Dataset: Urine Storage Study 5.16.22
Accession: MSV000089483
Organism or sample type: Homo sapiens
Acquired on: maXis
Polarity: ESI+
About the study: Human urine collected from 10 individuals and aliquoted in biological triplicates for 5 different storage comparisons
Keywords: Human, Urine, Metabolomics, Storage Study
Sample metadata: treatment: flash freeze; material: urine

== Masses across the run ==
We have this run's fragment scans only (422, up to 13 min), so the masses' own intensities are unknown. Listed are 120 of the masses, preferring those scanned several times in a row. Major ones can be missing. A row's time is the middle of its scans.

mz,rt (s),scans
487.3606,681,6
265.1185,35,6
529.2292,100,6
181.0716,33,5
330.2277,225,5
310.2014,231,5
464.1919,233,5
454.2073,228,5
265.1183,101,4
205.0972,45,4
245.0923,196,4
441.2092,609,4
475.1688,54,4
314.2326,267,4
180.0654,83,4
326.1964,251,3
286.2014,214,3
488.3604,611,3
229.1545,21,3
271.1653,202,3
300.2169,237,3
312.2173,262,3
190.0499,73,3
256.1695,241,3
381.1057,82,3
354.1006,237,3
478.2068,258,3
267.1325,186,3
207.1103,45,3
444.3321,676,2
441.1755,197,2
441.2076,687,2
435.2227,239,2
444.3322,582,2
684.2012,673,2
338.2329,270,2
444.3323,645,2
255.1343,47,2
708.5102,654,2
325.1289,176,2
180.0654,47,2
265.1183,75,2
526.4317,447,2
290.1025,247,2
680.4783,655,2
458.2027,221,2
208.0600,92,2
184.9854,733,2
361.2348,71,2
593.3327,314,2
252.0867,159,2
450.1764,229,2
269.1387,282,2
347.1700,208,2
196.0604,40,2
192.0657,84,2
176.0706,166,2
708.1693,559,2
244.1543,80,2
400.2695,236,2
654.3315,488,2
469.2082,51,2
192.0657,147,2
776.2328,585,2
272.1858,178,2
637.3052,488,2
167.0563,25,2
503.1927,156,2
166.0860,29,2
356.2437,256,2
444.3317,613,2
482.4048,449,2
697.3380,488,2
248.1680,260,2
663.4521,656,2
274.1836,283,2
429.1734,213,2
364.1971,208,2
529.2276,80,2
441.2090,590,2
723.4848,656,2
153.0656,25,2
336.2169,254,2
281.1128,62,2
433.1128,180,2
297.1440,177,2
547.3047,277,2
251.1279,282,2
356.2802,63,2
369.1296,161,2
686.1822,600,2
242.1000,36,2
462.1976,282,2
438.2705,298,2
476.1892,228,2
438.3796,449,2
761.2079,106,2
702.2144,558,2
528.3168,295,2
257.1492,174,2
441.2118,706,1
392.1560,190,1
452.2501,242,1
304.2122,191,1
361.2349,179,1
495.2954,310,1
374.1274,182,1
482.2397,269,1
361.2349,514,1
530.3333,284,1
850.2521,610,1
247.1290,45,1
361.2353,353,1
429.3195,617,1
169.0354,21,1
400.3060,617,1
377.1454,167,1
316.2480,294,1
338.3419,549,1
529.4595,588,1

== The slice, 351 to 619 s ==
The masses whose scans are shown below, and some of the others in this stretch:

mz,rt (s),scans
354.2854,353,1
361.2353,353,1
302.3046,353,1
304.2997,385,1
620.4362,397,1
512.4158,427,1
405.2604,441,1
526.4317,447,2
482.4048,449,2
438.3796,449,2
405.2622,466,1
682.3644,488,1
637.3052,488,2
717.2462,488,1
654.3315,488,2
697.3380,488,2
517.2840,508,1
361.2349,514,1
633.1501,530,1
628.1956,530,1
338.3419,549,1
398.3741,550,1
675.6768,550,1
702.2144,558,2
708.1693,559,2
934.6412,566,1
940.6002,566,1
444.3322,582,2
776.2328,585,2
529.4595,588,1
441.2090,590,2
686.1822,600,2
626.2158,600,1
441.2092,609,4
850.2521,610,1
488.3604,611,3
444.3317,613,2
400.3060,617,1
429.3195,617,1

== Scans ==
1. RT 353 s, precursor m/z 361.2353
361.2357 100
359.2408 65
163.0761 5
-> Best ion formula, uncertain: C20H34NaO4+. Another ion of the same compound would help confirm this.

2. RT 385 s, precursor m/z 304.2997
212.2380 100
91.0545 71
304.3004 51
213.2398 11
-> [M]+ of C21H38N: Benzododecinium, CCCCCCCCCCCC[N+](C)(C)Cc1ccccc1, or an isomer much like it.

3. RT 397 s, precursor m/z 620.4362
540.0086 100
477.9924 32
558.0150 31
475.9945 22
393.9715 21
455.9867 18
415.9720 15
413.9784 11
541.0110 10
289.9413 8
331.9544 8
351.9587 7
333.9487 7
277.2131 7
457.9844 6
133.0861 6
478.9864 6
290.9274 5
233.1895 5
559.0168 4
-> Best ion formula, uncertain: C32H62NO10+. This spectrum alone may not be enough to confirm it. Some main peaks are unassigned, so the spectrum may be mixed.

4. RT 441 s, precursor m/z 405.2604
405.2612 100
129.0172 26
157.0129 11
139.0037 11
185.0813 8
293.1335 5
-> Best ion formula, uncertain: C22H38NaO5+. This scan alone may not settle the call.
Assigned peaks: m/z 129.0172 C5H5O4+ | m/z 157.0129 C6H5O5+ | m/z 185.0813 C9H13O4+ | m/z 405.2612 precursor

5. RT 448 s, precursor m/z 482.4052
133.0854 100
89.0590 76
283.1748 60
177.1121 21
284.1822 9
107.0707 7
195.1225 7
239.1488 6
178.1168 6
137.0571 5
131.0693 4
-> C25H56NO7+; most likely C25H52O7 as [M+NH4]+. No structure assigned. Likely class: Organooxygen compounds.
Assigned peaks: m/z 107.0707 C4H11O3+ | m/z 131.0693 C6H11O3+ | m/z 195.1225 C8H19O5+ | m/z 239.1488 C10H23O6+ | m/z 283.1748 C12H27O7+ (C13H29N lost)
Chance of each structure for C25H52O7 [M+NH4]+: CCCCCCCCCCCCCOCCOCCOCCOCCOCCOCCO 27% | CCCCCCCCCCCC(C)OCCOCCOCCOCCOCCOCCO (in silico) 8% | not listed 65%

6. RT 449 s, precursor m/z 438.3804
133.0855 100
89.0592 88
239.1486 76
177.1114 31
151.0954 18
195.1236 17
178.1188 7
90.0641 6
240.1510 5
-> C23H52NO6+; most likely C23H48O6 as [M+NH4]+. No structure assigned. Likely class: Organooxygen compounds.
Assigned peaks: m/z 151.0954 C6H15O4+ | m/z 239.1486 C10H23O6+ (C13H29N lost)
Chance of each structure for C23H48O6 [M+NH4]+: 2-[2-[2-[2-(2-tridecoxyethoxy)ethoxy]ethoxy]ethoxy]ethanol, CCCCCCCCCCCCCOCCOCCOCCOCCOCCO 20% | CCCCCCCCCCCC(C)OCCOCCOCCOCCOCCO (in silico) 11% | not listed 69%

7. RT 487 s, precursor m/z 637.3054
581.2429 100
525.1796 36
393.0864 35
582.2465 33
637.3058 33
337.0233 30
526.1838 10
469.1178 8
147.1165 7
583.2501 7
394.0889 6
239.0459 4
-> Best ion formula, uncertain: C33H51O8P2+.
Assigned peaks: m/z 147.1165 C11H15+ | m/z 239.0459 C11H12O4P+ | m/z 337.0233 C11H15O8P2+ | m/z 393.0864 C15H23O8P2+ | m/z 469.1178 C21H27O8P2+ (C12H24 lost) | m/z 525.1796 C25H35O8P2+ (C8H16 lost) | m/z 581.2429 C29H43O8P2+ (C4H8 lost) | m/z 637.3058 precursor
Chance of each structure for C33H50O8P2 [M+H]+: CC(C)(C)c1ccc(OP2(=O)OCC3(CO2)COP(=O)(Oc2ccc(C(C)(C)C)cc2C(C)(C)C)OC3)c(C(C)(C)C)c1 47% | not listed 53%

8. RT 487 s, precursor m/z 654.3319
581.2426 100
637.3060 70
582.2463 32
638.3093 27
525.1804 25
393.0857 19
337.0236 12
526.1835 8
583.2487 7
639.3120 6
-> Best ion formula, uncertain: C33H54NO8P2+. This spectrum alone may not be enough to confirm it.
Assigned peaks: m/z 337.0236 C11H15O8P2+ | m/z 393.0857 C15H23O8P2+ | m/z 525.1804 C25H35O8P2+ (C8H19N lost) | m/z 581.2426 C29H43O8P2+ (C4H11N lost) | m/z 637.3060 C33H51O8P2+ (NH3 lost)
Chance of each structure for C33H50O8P2 [M+NH4]+: CC(C)(C)c1ccc(OP2(=O)OCC3(CO2)COP(=O)(Oc2ccc(C(C)(C)C)cc2C(C)(C)C)OC3)c(C(C)(C)C)c1 30% | not listed 70%

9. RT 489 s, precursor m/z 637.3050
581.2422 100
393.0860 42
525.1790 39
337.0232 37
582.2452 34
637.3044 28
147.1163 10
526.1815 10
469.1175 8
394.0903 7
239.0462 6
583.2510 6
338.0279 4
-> Best ion formula, uncertain: C33H51O8P2+.
Assigned peaks: m/z 147.1163 C11H15+ | m/z 239.0462 C11H12O4P+ | m/z 337.0232 C11H15O8P2+ | m/z 393.0860 C15H23O8P2+ | m/z 469.1175 C21H27O8P2+ (C12H24 lost) | m/z 525.1790 C25H35O8P2+ (C8H16 lost) | m/z 581.2422 C29H43O8P2+ (C4H8 lost) | m/z 637.3044 precursor
Chance of each structure for C33H50O8P2 [M+H]+: CC(C)(C)c1ccc(OP2(=O)OCC3(CO2)COP(=O)(Oc2ccc(C(C)(C)C)cc2C(C)(C)C)OC3)c(C(C)(C)C)c1 47% | not listed 53%

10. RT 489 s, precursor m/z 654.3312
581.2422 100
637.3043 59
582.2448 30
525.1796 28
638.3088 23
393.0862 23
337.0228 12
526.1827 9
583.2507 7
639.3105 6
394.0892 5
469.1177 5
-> Best ion formula, uncertain: C33H54NO8P2+. This spectrum alone may not be enough to confirm it.
Assigned peaks: m/z 337.0228 C11H15O8P2+ | m/z 393.0862 C15H23O8P2+ | m/z 469.1177 C21H27O8P2+ (C12H27N lost) | m/z 525.1796 C25H35O8P2+ (C8H19N lost) | m/z 581.2422 C29H43O8P2+ (C4H11N lost) | m/z 637.3043 C33H51O8P2+ (NH3 lost)
Chance of each structure for C33H50O8P2 [M+NH4]+: CC(C)(C)c1ccc(OP2(=O)OCC3(CO2)COP(=O)(Oc2ccc(C(C)(C)C)cc2C(C)(C)C)OC3)c(C(C)(C)C)c1 30% | not listed 70%

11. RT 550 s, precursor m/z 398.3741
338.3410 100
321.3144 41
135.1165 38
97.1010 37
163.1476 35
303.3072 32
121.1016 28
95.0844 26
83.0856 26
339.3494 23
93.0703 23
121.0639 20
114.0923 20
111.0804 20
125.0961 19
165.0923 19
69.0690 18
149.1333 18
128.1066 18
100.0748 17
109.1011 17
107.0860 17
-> By mass alone: 163.1476 C12H19+, 135.1165 C10H15+, 128.1066 C7H14NO+, 125.0961 C8H13O+, 111.0804 C7H11O+, 109.1011 C8H13+, 97.1010 C7H13+, 93.0703 C7H9+, 83.0856 C6H11+. Tentative formulas, best first: C23H48N3O2+, score 0.18.

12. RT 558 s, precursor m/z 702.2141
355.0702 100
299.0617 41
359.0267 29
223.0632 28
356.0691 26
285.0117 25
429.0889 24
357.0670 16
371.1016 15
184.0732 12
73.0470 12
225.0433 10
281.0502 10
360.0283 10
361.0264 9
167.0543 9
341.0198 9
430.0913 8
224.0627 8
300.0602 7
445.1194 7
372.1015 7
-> Reads as siloxane background ion.

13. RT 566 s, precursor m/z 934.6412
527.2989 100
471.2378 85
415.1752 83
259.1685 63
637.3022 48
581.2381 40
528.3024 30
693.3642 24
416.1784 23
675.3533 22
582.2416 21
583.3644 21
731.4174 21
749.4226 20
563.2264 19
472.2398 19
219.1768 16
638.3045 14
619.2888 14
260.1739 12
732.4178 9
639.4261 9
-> Best ion formula, uncertain: C56H88NO10+. This scan alone may not settle the call.
Assigned peaks: m/z 259.1685 C17H23O2+ | m/z 415.1752 C23H27O7+ | m/z 471.2378 C27H35O7+ | m/z 527.2989 C31H43O7+ | m/z 581.2381 C32H37O10+ | m/z 583.3644 C38H49NO4+• | m/z 639.4261 C39H59O7+ | m/z 693.3642 C40H53O10+ | m/z 749.4226 C44H61O10+ (C12H27N lost)

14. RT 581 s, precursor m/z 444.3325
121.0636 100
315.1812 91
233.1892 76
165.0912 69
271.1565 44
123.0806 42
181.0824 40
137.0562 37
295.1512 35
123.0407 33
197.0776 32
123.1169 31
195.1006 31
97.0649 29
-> Ion formula C24H46NO6+; adduct and structure open. This scan alone may not settle the call.

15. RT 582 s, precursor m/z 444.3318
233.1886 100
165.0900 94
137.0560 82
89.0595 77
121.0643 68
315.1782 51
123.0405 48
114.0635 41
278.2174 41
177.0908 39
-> Ion formula C24H46NO6+; adduct and structure open.

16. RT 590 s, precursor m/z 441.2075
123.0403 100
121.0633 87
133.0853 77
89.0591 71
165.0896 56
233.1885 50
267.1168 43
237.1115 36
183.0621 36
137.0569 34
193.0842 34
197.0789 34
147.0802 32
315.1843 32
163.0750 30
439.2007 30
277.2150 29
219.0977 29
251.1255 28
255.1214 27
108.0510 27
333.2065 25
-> By mass alone: 133.0853 C6H13O3+, 89.0591 C4H9O2+. Often a marker: 133.0853 (polyethylene glycol unit), 89.0591 (polyethylene glycol unit); isomers are possible.

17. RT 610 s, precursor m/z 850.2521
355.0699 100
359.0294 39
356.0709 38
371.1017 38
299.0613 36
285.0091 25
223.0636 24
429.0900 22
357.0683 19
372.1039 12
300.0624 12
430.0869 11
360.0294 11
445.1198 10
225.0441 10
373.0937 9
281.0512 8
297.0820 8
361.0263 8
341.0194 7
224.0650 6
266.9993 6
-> Reads as siloxane background ion.

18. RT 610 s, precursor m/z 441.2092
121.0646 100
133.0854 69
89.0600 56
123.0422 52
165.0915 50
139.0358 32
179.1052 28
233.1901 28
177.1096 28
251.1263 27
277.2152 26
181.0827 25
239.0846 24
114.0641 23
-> By mass alone: 133.0854 C6H13O3+, 121.0646 C8H9O+, 89.0600 C4H9O2+. Often a marker: 133.0854 (polyethylene glycol unit), 89.0600 (polyethylene glycol unit); isomers are possible.

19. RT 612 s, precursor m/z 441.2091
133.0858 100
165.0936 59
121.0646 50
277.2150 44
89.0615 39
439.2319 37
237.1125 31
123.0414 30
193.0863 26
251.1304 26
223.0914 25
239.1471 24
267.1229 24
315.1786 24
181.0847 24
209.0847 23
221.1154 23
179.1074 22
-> By mass alone: 133.0858 C6H13O3+, 121.0646 C8H9O+. Often a marker: 133.0858 (polyethylene glycol unit); isomers are possible.

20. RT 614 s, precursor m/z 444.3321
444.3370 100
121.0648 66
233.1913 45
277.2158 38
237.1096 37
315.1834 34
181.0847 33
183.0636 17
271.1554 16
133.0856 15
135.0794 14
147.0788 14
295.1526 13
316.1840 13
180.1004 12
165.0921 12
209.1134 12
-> C24H46NO6+; most likely C24H42O6 as [M+NH4]+. No structure assigned.

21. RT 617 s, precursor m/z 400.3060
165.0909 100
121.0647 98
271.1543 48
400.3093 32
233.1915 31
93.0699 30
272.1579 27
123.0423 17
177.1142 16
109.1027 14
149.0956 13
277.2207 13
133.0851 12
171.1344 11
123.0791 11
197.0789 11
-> [M+NH4]+ of C22H38O5; best candidate, uncertain: Triton X-45(n=4), CC(C)(C)CC(C)(C)c1ccc(OCCOCCOCCOCCO)cc1.
Assigned peaks: m/z 93.0699 C7H9+ | m/z 121.0647 C8H9O+ | m/z 149.0956 C10H13O+ | m/z 165.0909 C10H13O2+ | m/z 271.1543 C14H23O5+ (C8H19N lost) | m/z 400.3093 precursor
Chance of each structure for C22H38O5 [M+NH4]+: Triton X-45(n=4), CC(C)(C)CC(C)(C)c1ccc(OCCOCCOCCOCCO)cc1 63% | not listed 37%

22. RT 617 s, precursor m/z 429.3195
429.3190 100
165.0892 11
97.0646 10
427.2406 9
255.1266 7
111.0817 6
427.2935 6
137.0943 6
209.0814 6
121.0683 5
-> Best ion formula, uncertain: C24H45O6+. This scan alone may not settle the call.

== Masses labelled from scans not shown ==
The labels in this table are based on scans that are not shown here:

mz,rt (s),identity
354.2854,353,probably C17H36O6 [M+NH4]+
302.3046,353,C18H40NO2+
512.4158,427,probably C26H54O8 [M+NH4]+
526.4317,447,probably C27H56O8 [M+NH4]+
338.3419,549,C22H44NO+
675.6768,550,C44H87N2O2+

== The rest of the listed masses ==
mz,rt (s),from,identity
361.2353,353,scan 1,tentatively C20H34NaO4+
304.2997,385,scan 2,"likely Benzododecinium or an isomer, C21H38N [M]+, usually a lab contaminant"
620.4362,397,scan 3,tentatively C32H62NO10+ (the spectrum may be mixed)
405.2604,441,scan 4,tentatively C22H38NaO5+
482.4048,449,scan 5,probably C25H52O7 [M+NH4]+
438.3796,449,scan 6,probably C23H48O6 [M+NH4]+
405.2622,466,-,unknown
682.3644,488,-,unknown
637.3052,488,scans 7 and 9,tentatively C33H51O8P2+
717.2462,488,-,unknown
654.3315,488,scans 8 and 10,tentatively C33H54NO8P2+
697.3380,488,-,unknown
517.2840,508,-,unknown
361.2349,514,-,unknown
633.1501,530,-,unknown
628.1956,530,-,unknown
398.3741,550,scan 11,unknown
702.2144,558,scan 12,probably a siloxane background ion
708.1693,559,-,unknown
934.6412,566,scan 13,tentatively C56H88NO10+
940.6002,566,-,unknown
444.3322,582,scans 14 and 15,probably C24H46NO6+
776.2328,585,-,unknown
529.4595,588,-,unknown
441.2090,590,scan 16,unknown
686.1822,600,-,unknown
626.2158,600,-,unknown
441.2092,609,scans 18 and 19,unknown
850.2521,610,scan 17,probably a siloxane background ion
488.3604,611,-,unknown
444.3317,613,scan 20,probably C24H42O6 [M+NH4]+
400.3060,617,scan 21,"tentatively Triton X-45(n=4), C22H38O5 [M+NH4]+, usually a lab contaminant"
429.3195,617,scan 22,tentatively C24H45O6+